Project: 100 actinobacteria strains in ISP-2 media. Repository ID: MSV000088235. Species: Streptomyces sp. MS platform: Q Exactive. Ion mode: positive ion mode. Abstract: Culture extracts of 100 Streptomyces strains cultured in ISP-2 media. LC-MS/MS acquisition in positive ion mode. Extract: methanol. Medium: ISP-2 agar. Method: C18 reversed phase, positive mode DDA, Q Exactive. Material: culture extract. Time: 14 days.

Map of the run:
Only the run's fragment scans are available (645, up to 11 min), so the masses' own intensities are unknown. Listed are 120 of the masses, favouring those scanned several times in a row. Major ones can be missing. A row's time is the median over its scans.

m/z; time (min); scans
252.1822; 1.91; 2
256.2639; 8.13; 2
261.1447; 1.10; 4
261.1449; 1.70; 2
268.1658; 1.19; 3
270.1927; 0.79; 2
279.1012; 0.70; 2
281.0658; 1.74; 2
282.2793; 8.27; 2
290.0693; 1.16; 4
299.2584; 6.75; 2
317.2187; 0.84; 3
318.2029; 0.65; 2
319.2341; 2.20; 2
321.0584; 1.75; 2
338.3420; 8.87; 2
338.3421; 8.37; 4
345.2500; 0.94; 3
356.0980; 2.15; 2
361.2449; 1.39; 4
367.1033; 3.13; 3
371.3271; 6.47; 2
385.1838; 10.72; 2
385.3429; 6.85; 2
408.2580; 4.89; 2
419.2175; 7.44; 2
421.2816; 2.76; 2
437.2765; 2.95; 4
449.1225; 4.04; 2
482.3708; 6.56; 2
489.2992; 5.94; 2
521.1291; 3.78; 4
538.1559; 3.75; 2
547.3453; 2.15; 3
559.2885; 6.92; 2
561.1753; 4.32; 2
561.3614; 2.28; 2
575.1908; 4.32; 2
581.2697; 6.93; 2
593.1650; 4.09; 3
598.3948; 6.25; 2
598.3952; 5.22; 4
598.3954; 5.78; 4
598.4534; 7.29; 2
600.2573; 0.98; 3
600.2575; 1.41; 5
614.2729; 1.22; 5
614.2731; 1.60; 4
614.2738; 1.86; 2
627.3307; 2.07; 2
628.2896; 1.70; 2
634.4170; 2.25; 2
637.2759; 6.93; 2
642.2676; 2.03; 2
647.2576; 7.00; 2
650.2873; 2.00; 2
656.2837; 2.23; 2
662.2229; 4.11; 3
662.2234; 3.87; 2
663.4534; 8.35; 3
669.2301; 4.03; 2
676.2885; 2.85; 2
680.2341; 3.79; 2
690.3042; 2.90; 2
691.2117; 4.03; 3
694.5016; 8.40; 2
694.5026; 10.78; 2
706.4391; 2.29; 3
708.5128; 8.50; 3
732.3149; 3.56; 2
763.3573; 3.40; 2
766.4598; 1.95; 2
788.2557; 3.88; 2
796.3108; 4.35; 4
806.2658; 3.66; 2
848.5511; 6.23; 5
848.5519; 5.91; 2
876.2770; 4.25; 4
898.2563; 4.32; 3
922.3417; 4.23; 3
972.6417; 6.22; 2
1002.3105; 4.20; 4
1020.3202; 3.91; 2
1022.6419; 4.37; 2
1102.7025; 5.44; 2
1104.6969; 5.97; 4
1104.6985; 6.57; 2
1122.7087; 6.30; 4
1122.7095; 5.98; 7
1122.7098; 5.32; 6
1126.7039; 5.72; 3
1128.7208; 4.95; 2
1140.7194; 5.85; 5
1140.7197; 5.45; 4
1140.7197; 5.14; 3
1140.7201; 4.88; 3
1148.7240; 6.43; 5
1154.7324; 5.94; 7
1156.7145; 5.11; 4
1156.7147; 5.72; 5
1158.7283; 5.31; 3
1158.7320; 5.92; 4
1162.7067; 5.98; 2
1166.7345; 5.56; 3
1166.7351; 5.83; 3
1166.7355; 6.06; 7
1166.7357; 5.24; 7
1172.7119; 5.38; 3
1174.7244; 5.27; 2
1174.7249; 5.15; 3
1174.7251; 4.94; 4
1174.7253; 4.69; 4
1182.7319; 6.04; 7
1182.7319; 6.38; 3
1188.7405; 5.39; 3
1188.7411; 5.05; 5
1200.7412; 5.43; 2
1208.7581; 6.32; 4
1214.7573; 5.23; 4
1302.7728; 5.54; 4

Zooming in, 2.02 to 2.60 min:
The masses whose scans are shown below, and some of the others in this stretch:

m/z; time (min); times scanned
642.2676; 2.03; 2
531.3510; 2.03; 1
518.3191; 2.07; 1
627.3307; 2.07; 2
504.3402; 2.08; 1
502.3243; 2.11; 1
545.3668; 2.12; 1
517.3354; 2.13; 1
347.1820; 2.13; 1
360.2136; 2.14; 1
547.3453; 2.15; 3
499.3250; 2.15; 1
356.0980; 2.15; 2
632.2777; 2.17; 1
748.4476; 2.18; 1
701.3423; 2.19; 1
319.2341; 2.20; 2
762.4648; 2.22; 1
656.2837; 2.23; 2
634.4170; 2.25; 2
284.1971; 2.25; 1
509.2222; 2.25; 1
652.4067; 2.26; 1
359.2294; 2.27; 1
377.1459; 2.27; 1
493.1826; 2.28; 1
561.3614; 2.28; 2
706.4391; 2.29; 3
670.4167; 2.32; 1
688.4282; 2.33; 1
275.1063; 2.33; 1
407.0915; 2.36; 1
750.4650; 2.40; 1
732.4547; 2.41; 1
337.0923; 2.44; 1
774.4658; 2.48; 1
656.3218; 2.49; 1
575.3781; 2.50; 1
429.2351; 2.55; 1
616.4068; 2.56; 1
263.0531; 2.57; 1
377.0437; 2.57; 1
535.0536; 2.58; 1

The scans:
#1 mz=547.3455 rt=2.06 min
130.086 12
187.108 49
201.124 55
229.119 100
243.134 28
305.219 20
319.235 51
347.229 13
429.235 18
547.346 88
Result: C24H47N6O8+; most likely C24H46N6O8 as [M+H]+. No structure assigned. (p = 1.00). Likely class: Fatty Acyls.
Peak assignments:
- 547.346 C24H47N6O8+ (precursor)
- 429.235 C19H33N4O7+
- 347.229 C15H31N4O5+
- 319.235 C14H31N4O4+
- 305.219 C13H29N4O4+
- 201.124 C9H17N2O3+
- 187.108 C8H15N2O3+
- 130.086 C6H12NO2+
Candidates for C24H46N6O8 [M+H]+, with the chance of each:
- CC(=O)N(O)CCCCN=C(O)CCC(=O)N(O)CCCCCN=C(O)CCC(=O)N(O)CCCCCN (0.09)
- NCCCCCN(O)C(=O)CCC(=O)NCCCCCN(O)C(=O)CCC(=O)NCCCCCN(O)C=O (0.06)
- CC(=O)N(O)CCCCCNC(=O)CCC(=O)N(O)CCCCCNC(=O)CCC(=O)N(O)CCCCN (0.03)
- other (0.82)

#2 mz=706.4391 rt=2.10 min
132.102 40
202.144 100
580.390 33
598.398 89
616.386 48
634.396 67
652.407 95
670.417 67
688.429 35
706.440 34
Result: Precursor loses H2O to 688.429, 2 H2O to 670.417, 3 H2O to 652.407. Ranked ion formulas (unconfirmed): C35H64NO13+ 0.74. If C35H64NO13+: peaks explained: 688.429 C35H62NO12+, 670.417 C35H60NO11+, 652.407 C35H58NO10+, 634.396 C35H56NO9+, 616.386 C35H54NO8+, 598.398 C32H56NO9+, 202.144 C10H20NO3+, 132.102 C6H14NO2+. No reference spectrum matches.

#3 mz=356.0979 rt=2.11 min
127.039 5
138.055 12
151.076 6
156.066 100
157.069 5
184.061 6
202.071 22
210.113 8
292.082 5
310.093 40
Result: C15H18NO9+; most likely C15H17NO9 as [M+H]+. No structure assigned. (p = 0.86). Likely class: Carboxylic acids and derivatives.
Peak assignments:
- 310.093 C14H16NO7+
- 292.082 C14H14NO6+
- 210.113 C11H16NO3+
- 202.071 C8H12NO5+
- 184.061 C8H10NO4+
- 156.066 C7H10NO3+
- 151.076 C9H11O2+
- 138.055 C7H8NO2+
- 127.039 C6H7O3+

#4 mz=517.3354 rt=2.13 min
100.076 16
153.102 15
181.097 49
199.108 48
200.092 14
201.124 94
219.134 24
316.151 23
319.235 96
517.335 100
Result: [M+H]+ of C23H44N6O7; a weak lead is abloxime / IC202C, NCCCCCN(O)C(=O)CCC(=O)NCCCCCN(O)C(=O)CCC(=O)NCCCCC=NO or something close to it. (p = 0.56).
Peak assignments:
- 517.335 C23H45N6O7+ (precursor)
- 319.235 C14H31N4O4+
- 316.151 C13H22N3O6+
- 201.124 C9H17N2O3+
- 199.108 C9H15N2O3+
- 181.097 C9H13N2O2+
- 153.102 C8H13N2O+
- 100.076 C5H10NO+

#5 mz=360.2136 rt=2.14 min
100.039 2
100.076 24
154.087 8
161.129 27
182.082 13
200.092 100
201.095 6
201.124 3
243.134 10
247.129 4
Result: C16H30N3O6+; most likely C16H29N3O6 as [M+H]+. No structure assigned. (p = 0.86).
Peak assignments:
- 243.134 C11H19N2O4+
- 200.092 C9H14NO4+
- 182.082 C9H12NO3+
- 161.129 C7H17N2O2+
- 154.087 C8H12NO2+
- 100.076 C5H10NO+
Candidates for C16H29N3O6 [M+H]+, with the chance of each:
- CC(=O)NCCCCCN(O)C(=O)CCC(=O)NC(C(=O)O)C(C)C (in silico) (0.06)
- CC(=O)NCCCCCN(O)C(=O)CCC(=O)NCCCCC(=O)O (in silico) (0.04)
- other (0.90)

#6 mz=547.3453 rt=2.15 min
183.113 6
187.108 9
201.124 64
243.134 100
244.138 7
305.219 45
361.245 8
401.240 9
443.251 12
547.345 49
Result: [M+H]+ of C24H46N6O8; best candidate, uncertain: CC(=O)N(O)CCCCCNC(=O)CCC(=O)N(O)CCCCCNC(=O)CCC(=O)N(O)CCCCN. (p = 0.52). Likely class: Fatty Acyls.
Peak assignments:
- 547.345 C24H47N6O8+ (precursor)
- 443.251 C20H35N4O7+
- 401.240 C18H33N4O6+
- 361.245 C16H33N4O5+
- 305.219 C13H29N4O4+
- 201.124 C9H17N2O3+
- 187.108 C8H15N2O3+
- 183.113 C9H15N2O2+
Candidates for C24H46N6O8 [M+H]+, with the chance of each:
- CC(=O)N(O)CCCCCNC(=O)CCC(=O)N(O)CCCCCNC(=O)CCC(=O)N(O)CCCCN (0.52)
- other (0.48)

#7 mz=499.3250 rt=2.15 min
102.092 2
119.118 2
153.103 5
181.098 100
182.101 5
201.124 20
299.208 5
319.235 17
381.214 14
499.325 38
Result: Appears at about the same time as scan 4, and together they fit one molecule, C23H44N6O7, as [M+H]+ there and [M+H-H2O]+ here. That would make the ion C23H43N6O6+.
Peak assignments:
- 499.325 C23H43N6O6+ (precursor)
- 381.214 C18H29N4O5+
- 319.235 C14H31N4O4+
- 299.208 C14H27N4O3+
- 201.124 C9H17N2O3+
- 181.098 C9H13N2O2+
- 153.103 C8H13N2O+

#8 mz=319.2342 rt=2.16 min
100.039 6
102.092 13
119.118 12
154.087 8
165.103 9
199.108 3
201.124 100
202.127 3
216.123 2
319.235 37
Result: The ion is C14H31N4O4+. May be an in-source fragment. (p = 0.93).
Peak assignments:
- 319.235 C14H31N4O4+ (precursor)
- 201.124 C9H17N2O3+
- 165.103 C9H13N2O+
- 154.087 C8H12NO2+
- 119.118 C5H15N2O+
- 102.092 C5H12NO+
- 100.039 C4H6NO2+

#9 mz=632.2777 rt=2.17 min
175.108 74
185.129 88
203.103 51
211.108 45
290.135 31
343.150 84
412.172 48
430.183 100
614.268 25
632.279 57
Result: Precursor loses H2O to 614.268. Formula: undetermined. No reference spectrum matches.

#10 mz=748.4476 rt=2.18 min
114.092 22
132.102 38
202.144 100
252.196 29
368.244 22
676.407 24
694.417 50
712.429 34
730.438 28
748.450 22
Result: Precursor loses H2O to 730.438, 2 H2O to 712.429, 3 H2O to 694.417. Ranked ion formulas (unconfirmed): C37H66NO14+ 0.81. If C37H66NO14+: fragment formulas: 730.438 C37H64NO13+, 712.429 C37H62NO12+, 694.417 C37H60NO11+, 676.407 C37H58NO10+, 368.244 C20H34NO5+, 252.196 C15H26NO2+, 202.144 C10H20NO3+, 132.102 C6H14NO2+, 114.092 C6H12NO+. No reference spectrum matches.

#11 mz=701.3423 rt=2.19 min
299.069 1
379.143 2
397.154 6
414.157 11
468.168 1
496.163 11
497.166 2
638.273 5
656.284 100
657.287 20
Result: Precursor loses C2H7N to 656.284. Ranked ion formulas (unconfirmed): C41H47F2N2O6+ 0.84. Top candidate: [M+H]+ of C41H46F2N2O6. If C41H47F2N2O6+: assigned product ions: 656.284 C39H40F2NO6+, 638.273 C39H38F2NO5+. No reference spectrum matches.

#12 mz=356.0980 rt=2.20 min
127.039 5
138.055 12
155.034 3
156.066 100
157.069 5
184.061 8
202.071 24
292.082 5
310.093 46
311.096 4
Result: C15H18NO9+; most likely C15H17NO9 as [M+H]+. No structure assigned. (p = 0.86). Likely class: Carboxylic acids and derivatives.
Peak assignments:
- 310.093 C14H16NO7+
- 292.082 C14H14NO6+
- 202.071 C8H12NO5+
- 184.061 C8H10NO4+
- 156.066 C7H10NO3+
- 138.055 C7H8NO2+
- 127.039 C6H7O3+

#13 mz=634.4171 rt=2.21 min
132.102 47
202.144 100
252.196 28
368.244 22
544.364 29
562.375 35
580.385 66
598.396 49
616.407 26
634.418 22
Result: C32H60NO11+; most likely C32H59NO11 as [M+H]+. No structure assigned. (p = 0.99). Likely class: Fatty Acyls.
Peak assignments:
- 634.418 C32H60NO11+ (precursor)
- 616.407 C32H58NO10+
- 598.396 C32H56NO9+
- 580.385 C32H54NO8+
- 562.375 C32H52NO7+
- 544.364 C32H50NO6+
- 368.244 C20H34NO5+
- 252.196 C15H26NO2+
- 202.144 C10H20NO3+
- 132.102 C6H14NO2+
Candidates for C32H59NO11 [M+H]+, with the chance of each:
- CCC(=O)CC(O)CC(O)CC(O)C=CCC(O)CC(O)CC(O)CC(O)C=CCC(O)CC(O)CCCNC(=O)C(C)C (in silico) (0.08)
- C=CCC(O)C(C)C(=O)CC(O)CC(O)CC(O)C=CCC(O)CC(O)CC(O)CC(O)C=CCC(O)CC(O)CCCN (0.06)
- other (0.86)

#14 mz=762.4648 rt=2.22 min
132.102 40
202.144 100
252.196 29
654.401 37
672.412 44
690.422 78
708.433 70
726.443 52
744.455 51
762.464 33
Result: Precursor loses H2O to 744.455, 2 H2O to 726.443, 3 H2O to 708.433. Fragments with one fitting formula: 132.102 C6H14NO2+. Formula: undetermined. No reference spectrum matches.

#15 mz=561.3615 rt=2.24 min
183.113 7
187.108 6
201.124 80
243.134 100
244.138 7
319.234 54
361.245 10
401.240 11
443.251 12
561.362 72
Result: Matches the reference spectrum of deferoxamine. Formula C25H48N6O8, ion [M+H]+, structure C(CCCN(O)C(C)=O)CNC(=O)CCC(=O)N(O)CCCCCNC(=O)CCC(=O)N(O)CCCCCN. Class: Carboxylic acids and derivatives.
Peak assignments:
- 561.362 C25H49N6O8+ (precursor)
- 443.251 C20H35N4O7+
- 401.240 C18H33N4O6+
- 361.245 C16H33N4O5+
- 319.234 C14H31N4O4+ (piece *N(O)CCCCCNC(=O)CCC(=O)N(O)CCCCCN)
- 201.124 C9H17N2O3+
- 183.113 C9H15N2O2+

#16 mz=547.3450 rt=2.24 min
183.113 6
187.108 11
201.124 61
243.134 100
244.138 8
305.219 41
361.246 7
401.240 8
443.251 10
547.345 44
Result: [M+H]+ of C24H46N6O8; best candidate, uncertain: CC(=O)N(O)CCCCCNC(=O)CCC(=O)N(O)CCCCCNC(=O)CCC(=O)N(O)CCCCN. (p = 0.52). Likely class: Fatty Acyls.
Peak assignments:
- 547.345 C24H47N6O8+ (precursor)
- 443.251 C20H35N4O7+
- 401.240 C18H33N4O6+
- 361.246 C16H33N4O5+
- 305.219 C13H29N4O4+
- 201.124 C9H17N2O3+
- 187.108 C8H15N2O3+
- 183.113 C9H15N2O2+
Candidates for C24H46N6O8 [M+H]+, with the chance of each:
- CC(=O)N(O)CCCCCNC(=O)CCC(=O)N(O)CCCCCNC(=O)CCC(=O)N(O)CCCCN (0.52)
- other (0.48)

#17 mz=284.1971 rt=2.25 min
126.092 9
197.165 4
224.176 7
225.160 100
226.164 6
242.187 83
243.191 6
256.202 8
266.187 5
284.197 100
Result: C14H26N3O3+; most likely C14H25N3O3 as [M+H]+. No structure assigned. (p = 0.72).
Peak assignments:
- 284.197 C14H26N3O3+ (precursor)
- 266.187 C14H24N3O2+
- 256.202 C13H26N3O2+
- 242.187 C12H24N3O2+
- 225.160 C12H21N2O2+
- 224.176 C12H22N3O+
- 197.165 C11H21N2O+
- 126.092 C7H12NO+
Candidates for C14H25N3O3 [M+H]+, with the chance of each:
- CC(=O)NCCCCC1NC(=O)C(CC(C)C)NC1=O (in silico) (0.13)
- other (0.87)

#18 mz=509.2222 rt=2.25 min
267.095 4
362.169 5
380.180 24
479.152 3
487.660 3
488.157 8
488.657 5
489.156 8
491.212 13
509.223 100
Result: C21H34N4NaO9+; most likely C21H34N4O9 as [M+Na]+. No structure assigned. A better scan would help confirm this. (p = 0.77).
Peak assignments:
- 509.223 C21H34N4NaO9+ (precursor)
- 491.212 C21H32N4NaO8+
- 380.180 C16H27N3NaO6+
- 267.095 C10H16N2NaO5+

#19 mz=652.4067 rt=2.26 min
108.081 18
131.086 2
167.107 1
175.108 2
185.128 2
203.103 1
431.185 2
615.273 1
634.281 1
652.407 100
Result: Ion formula probably C35H58NO10+. Another ion of the same compound would help confirm this. (p = 0.75).
Peak assignments:
- 652.407 C35H58NO10+ (precursor)
- 167.107 C10H15O2+
- 131.086 C10H11+
- 108.081 C7H10N+

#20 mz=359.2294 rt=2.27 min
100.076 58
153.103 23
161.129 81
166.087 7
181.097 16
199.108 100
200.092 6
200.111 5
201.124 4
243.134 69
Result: C16H31N4O5+; most likely C16H30N4O5 as [M+H]+. No structure assigned. (p = 0.78).
Peak assignments:
- 243.134 C11H19N2O4+
- 201.124 C9H17N2O3+
- 200.092 C9H14NO4+
- 199.108 C9H15N2O3+
- 181.097 C9H13N2O2+
- 166.087 C9H12NO2+
- 161.129 C7H17N2O2+
- 153.103 C8H13N2O+
- 100.076 C5H10NO+

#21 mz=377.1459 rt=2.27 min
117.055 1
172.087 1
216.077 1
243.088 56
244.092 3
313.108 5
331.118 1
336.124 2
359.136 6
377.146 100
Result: Likely Riboflavin, Cc1cc2nc3c(=O)[nH]c(=O)nc-3n(CC(O)C(O)C(O)CO)c2cc1C (C17H20N4O6, [M+H]+). (p = 0.90). Likely class: Pteridines and derivatives.
Peak assignments:
- 377.146 C17H21N4O6+ (precursor)
- 359.136 C17H19N4O5+
- 243.088 C12H11N4O2+ (piece *n1c2nc(=O)[nH]c(=O)c-2nc2cc(C)c(C)cc21)
Candidates for C17H20N4O6 [M+H]+, with the chance of each:
- Riboflavin, Cc1cc2nc3c(=O)[nH]c(=O)nc-3n(CC(O)C(O)C(O)CO)c2cc1C (0.90)
- other (0.10)

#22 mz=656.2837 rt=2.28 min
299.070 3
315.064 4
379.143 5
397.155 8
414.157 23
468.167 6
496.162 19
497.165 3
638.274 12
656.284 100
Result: Precursor loses H2O to 638.274. Formula: undetermined. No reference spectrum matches.

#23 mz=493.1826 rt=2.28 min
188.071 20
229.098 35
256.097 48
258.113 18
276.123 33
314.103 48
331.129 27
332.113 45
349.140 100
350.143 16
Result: C23H29N2O10+; most likely C23H28N2O10 as [M+H]+. No structure assigned. (p = 0.81).
Peak assignments:
- 349.140 C17H21N2O6+
- 332.113 C17H18NO6+
- 331.129 C17H19N2O5+
- 314.103 C17H16NO5+
- 276.123 C15H18NO4+
- 258.113 C15H16NO3+
- 256.097 C15H14NO3+
- 229.098 C13H13N2O2+
- 188.071 C11H10NO2+

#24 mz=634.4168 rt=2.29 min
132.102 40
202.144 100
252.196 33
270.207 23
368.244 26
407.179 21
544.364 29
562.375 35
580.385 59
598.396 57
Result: C32H60NO11+; most likely C32H59NO11 as [M+H]+. No structure assigned. (p = 0.99). Likely class: Fatty Acyls.
Peak assignments:
- 598.396 C32H56NO9+
- 580.385 C32H54NO8+
- 562.375 C32H52NO7+
- 544.364 C32H50NO6+
- 407.179 C17H29NO10+•
- 368.244 C20H34NO5+
- 270.207 C15H28NO3+
- 252.196 C15H26NO2+
- 202.144 C10H20NO3+
- 132.102 C6H14NO2+
Candidates for C32H59NO11 [M+H]+, with the chance of each:
- CCC(=O)CC(O)CC(O)CC(O)C=CCC(O)CC(O)CC(O)CC(O)C=CCC(O)CC(O)CCCNC(=O)C(C)C (in silico) (0.08)
- C=CCC(O)C(C)C(=O)CC(O)CC(O)CC(O)C=CCC(O)CC(O)CC(O)CC(O)C=CCC(O)CC(O)CCCN (0.06)
- other (0.86)

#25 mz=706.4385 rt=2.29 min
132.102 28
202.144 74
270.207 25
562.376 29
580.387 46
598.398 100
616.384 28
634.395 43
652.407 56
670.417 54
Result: Precursor loses 2 H2O to 670.417, 3 H2O to 652.407. Ranked ion formulas (unconfirmed): C35H64NO13+ 0.76. If C35H64NO13+: fragment formulas: 670.417 C35H60NO11+, 652.407 C35H58NO10+, 634.395 C35H56NO9+, 616.384 C35H54NO8+, 598.398 C32H56NO9+, 580.387 C32H54NO8+, 562.376 C32H52NO7+, 270.207 C15H28NO3+, 202.144 C10H20NO3+, 132.102 C6H14NO2+. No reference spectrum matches.

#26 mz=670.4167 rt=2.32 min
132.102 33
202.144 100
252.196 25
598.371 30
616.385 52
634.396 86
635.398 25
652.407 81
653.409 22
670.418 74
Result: Ion formula probably C35H60NO11+. (p = 0.81).
Peak assignments:
- 670.418 C35H60NO11+ (precursor)
- 652.407 C35H58NO10+
- 634.396 C35H56NO9+
- 616.385 C35H54NO8+
- 252.196 C15H26NO2+
- 202.144 C10H20NO3+
- 132.102 C6H14NO2+

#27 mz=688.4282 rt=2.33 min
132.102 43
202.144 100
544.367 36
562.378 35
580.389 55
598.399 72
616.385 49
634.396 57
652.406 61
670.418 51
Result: Ion formula probably C36H58N5O8+. (p = 0.68).
Peak assignments:
- 670.418 C36H56N5O7+
- 652.406 C36H54N5O6+
- 634.396 C36H52N5O5+
- 598.399 C33H52N5O5+
- 580.389 C33H50N5O4+
- 562.378 C26H52N5O8+
- 544.367 C33H46N5O2+
- 202.144 C10H20NO3+
- 132.102 C6H14NO2+

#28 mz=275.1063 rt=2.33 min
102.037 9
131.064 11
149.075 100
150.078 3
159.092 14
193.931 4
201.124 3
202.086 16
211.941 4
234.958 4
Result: Ranked ion formulas (unconfirmed): C11H19N2O4S+ 0.79. Top candidate: [M+H]+ of C11H18N2O4S. If C11H19N2O4S+: assigned ions: 159.092 C10H11N2+, 149.075 C5H13N2OS+, 131.064 C5H11N2S+, 102.037 C4H8NS+. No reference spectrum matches.

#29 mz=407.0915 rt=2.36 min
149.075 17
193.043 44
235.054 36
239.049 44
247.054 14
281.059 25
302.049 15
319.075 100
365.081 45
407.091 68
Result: Ion formula probably C18H19N2O7S+. (p = 0.65).
Peak assignments:
- 407.091 C18H19N2O7S+ (precursor)
- 365.081 C16H17N2O6S+
- 319.075 C15H15N2O4S+
- 302.049 C15H12NO4S+
- 281.059 C12H13N2O4S+
- 247.054 C12H11N2O2S+
- 239.049 C10H11N2O3S+
- 235.054 C11H11N2O2S+
- 193.043 C9H9N2OS+

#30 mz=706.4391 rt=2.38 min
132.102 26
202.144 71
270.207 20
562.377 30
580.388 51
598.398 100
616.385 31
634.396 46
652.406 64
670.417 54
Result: Precursor loses 2 H2O to 670.417, 3 H2O to 652.406. Ranked ion formulas (unconfirmed): C35H64NO13+ 0.74. If C35H64NO13+: fragments: 670.417 C35H60NO11+, 652.406 C35H58NO10+, 634.396 C35H56NO9+, 616.385 C35H54NO8+, 598.398 C32H56NO9+, 562.377 C32H52NO7+, 270.207 C15H28NO3+, 202.144 C10H20NO3+, 132.102 C6H14NO2+. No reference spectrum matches.

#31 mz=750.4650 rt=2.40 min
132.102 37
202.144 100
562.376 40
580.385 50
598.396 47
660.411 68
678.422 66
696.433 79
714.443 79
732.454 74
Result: Ion formula probably C38H64N5O10+. Another ion of the same compound would help confirm this. (p = 0.68).
Peak assignments:
- 732.454 C38H62N5O9+
- 714.443 C38H60N5O8+
- 696.433 C38H58N5O7+
- 580.385 C32H54NO8+
- 562.376 C32H52NO7+
- 202.144 C10H20NO3+
- 132.102 C6H14NO2+

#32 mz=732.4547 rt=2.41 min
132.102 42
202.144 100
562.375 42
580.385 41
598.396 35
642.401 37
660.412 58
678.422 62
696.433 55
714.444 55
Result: Likely Serratiomycin, CCCCCCCC1CC(=O)NC(CC(C)C)C(=O)NC(CO)C(=O)NC(C(C)O)C(=O)NC(Cc2ccccc2)C(=O)NC(C(C)CC)C(=O)O1 or a close isomer (C38H61N5O9, [M+H]+). (p = 0.71).
Peak assignments:
- 714.444 C38H60N5O8+
- 696.433 C38H58N5O7+
- 678.422 C38H56N5O6+
- 562.375 C32H52NO7+
- 202.144 C10H20NO3+
- 132.102 C6H14NO2+

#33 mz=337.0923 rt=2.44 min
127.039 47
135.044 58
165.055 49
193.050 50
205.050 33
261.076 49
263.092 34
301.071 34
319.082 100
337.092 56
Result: C16H17O8+; most likely C16H16O8 as [M+H]+. No structure assigned. (p = 0.94).
Peak assignments:
- 337.092 C16H17O8+ (precursor)
- 319.082 C16H15O7+
- 301.071 C16H13O6+
- 263.092 C14H15O5+
- 261.076 C14H13O5+
- 205.050 C11H9O4+
- 193.050 C10H9O4+
- 165.055 C9H9O3+
- 135.044 C8H7O2+
- 127.039 C6H7O3+

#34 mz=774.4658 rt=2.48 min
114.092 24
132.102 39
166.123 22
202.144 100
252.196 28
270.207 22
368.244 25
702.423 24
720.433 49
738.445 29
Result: Precursor loses 2 H2O to 738.445, 3 H2O to 720.433. Fragments with one fitting formula: 166.123 C10H16NO+, 132.102 C6H14NO2+, 114.092 C6H12NO+. Formula: undetermined. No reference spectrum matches.

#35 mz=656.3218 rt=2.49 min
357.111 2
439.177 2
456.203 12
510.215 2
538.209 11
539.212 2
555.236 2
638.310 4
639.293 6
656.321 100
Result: Precursor loses NH3 to 639.293, H2O to 638.310. Formula: undetermined. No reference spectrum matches.

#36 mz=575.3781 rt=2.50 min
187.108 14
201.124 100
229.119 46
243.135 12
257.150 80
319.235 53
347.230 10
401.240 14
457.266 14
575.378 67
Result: C26H51N6O8+; most likely C26H50N6O8 as [M+H]+. No structure assigned. (p = 0.98). Likely class: Fatty Acyls.
Peak assignments:
- 575.378 C26H51N6O8+ (precursor)
- 457.266 C21H37N4O7+
- 401.240 C18H33N4O6+
- 319.235 C14H31N4O4+
- 201.124 C9H17N2O3+
- 187.108 C8H15N2O3+
Candidates for C26H50N6O8 [M+H]+, with the chance of each:
- CCC(=O)N(O)CCCCCNC(=O)CCC(=O)N(O)CCCCCNC(=O)CCC(=O)N(O)CCCCCN (0.48)
- CC(=O)N(O)CCCCCCNC(=O)CCC(=O)N(O)CCCCCNC(=O)CCC(=O)N(O)CCCCCN (in silico) (0.04)
- other (0.48)

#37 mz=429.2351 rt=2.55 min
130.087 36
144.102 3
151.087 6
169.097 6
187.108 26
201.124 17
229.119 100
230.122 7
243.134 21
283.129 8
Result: C19H33N4O7+; most likely C19H32N4O7 as [M+H]+. No structure assigned. (p = 0.75).
Peak assignments:
- 283.129 C13H19N2O5+
- 243.134 C11H19N2O4+
- 229.119 C10H17N2O4+
- 201.124 C9H17N2O3+
- 187.108 C8H15N2O3+
- 169.097 C8H13N2O2+
- 151.087 C8H11N2O+
- 130.087 C6H12NO2+

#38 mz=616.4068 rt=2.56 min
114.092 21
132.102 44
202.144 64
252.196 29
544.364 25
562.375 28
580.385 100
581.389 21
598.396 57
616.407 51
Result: Precursor loses H2O to 598.396, 2 H2O to 580.385, 3 H2O to 562.375. Ranked ion formulas (unconfirmed): C32H58NO10+ 0.88. Top candidate: [M+H]+ of C32H57NO10. If C32H58NO10+: assigned product ions: 598.396 C32H56NO9+, 580.385 C32H54NO8+, 562.375 C32H52NO7+, 544.364 C32H50NO6+, 252.196 C15H26NO2+, 202.144 C10H20NO3+, 132.102 C6H14NO2+, 114.092 C6H12NO+. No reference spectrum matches.

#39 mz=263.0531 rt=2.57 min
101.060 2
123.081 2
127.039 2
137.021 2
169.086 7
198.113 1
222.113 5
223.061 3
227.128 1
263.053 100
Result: Fragments with one fitting formula: 127.039 C6H7O3+, 123.081 C8H11O+, 101.060 C5H9O2+. Formula: undetermined. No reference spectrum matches.

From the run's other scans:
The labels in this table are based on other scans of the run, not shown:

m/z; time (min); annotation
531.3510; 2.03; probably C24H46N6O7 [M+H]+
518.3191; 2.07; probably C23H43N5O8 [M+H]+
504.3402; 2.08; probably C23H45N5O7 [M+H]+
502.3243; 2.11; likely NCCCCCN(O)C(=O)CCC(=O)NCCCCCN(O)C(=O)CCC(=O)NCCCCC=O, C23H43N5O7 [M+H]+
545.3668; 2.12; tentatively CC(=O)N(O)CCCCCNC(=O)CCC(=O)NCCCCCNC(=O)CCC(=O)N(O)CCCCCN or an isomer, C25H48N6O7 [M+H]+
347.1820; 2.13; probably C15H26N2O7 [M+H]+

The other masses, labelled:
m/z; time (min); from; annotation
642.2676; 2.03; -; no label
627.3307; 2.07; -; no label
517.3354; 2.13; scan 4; tentatively abloxime / IC202C or an isomer, C23H44N6O7 [M+H]+
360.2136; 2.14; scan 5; probably C16H29N3O6 [M+H]+
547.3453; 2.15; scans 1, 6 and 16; tentatively CC(=O)N(O)CCCCCNC(=O)CCC(=O)N(O)CCCCCNC(=O)CCC(=O)N(O)CCCCN, C24H46N6O8 [M+H]+
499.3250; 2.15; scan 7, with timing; probably [M+H-H2O]+ of the molecule that gives 517.3354 (tentatively abloxime / IC202C or an isomer)
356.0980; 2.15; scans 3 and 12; probably C15H17NO9 [M+H]+
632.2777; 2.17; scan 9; no label
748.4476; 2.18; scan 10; no label
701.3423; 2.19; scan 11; no label
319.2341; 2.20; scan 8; C14H31N4O4+
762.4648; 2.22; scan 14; no label
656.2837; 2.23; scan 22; no label
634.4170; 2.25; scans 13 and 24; probably C32H59NO11 [M+H]+
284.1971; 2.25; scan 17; probably C14H25N3O3 [M+H]+
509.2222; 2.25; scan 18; probably C21H34N4O9 [M+Na]+
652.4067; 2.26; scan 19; tentatively C35H58NO10+
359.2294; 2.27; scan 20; probably C16H30N4O5 [M+H]+
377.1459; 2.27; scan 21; likely Riboflavin, C17H20N4O6 [M+H]+
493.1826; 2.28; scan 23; probably C23H28N2O10 [M+H]+
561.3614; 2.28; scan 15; putatively deferoxamine, C25H48N6O8 [M+H]+
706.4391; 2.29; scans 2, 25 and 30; no label
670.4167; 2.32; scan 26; tentatively C35H60NO11+
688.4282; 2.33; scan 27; tentatively C36H58N5O8+
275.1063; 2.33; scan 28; no label
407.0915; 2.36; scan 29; tentatively C18H19N2O7S+
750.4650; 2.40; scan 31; tentatively C38H64N5O10+
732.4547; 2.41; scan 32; likely Serratiomycin or an isomer, C38H61N5O9 [M+H]+
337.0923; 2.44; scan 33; probably C16H16O8 [M+H]+
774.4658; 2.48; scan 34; no label
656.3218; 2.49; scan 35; no label
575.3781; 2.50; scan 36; probably C26H50N6O8 [M+H]+
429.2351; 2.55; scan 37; probably C19H32N4O7 [M+H]+
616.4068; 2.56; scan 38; no label
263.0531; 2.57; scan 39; no label
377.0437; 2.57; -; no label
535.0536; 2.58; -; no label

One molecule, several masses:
- At 2.13 min, 2 masses probably come from one molecule, tentatively abloxime / IC202C or an isomer (C23H44N6O7): 517.3354 [M+H]+ and 499.3250 [M+H-H2O]+.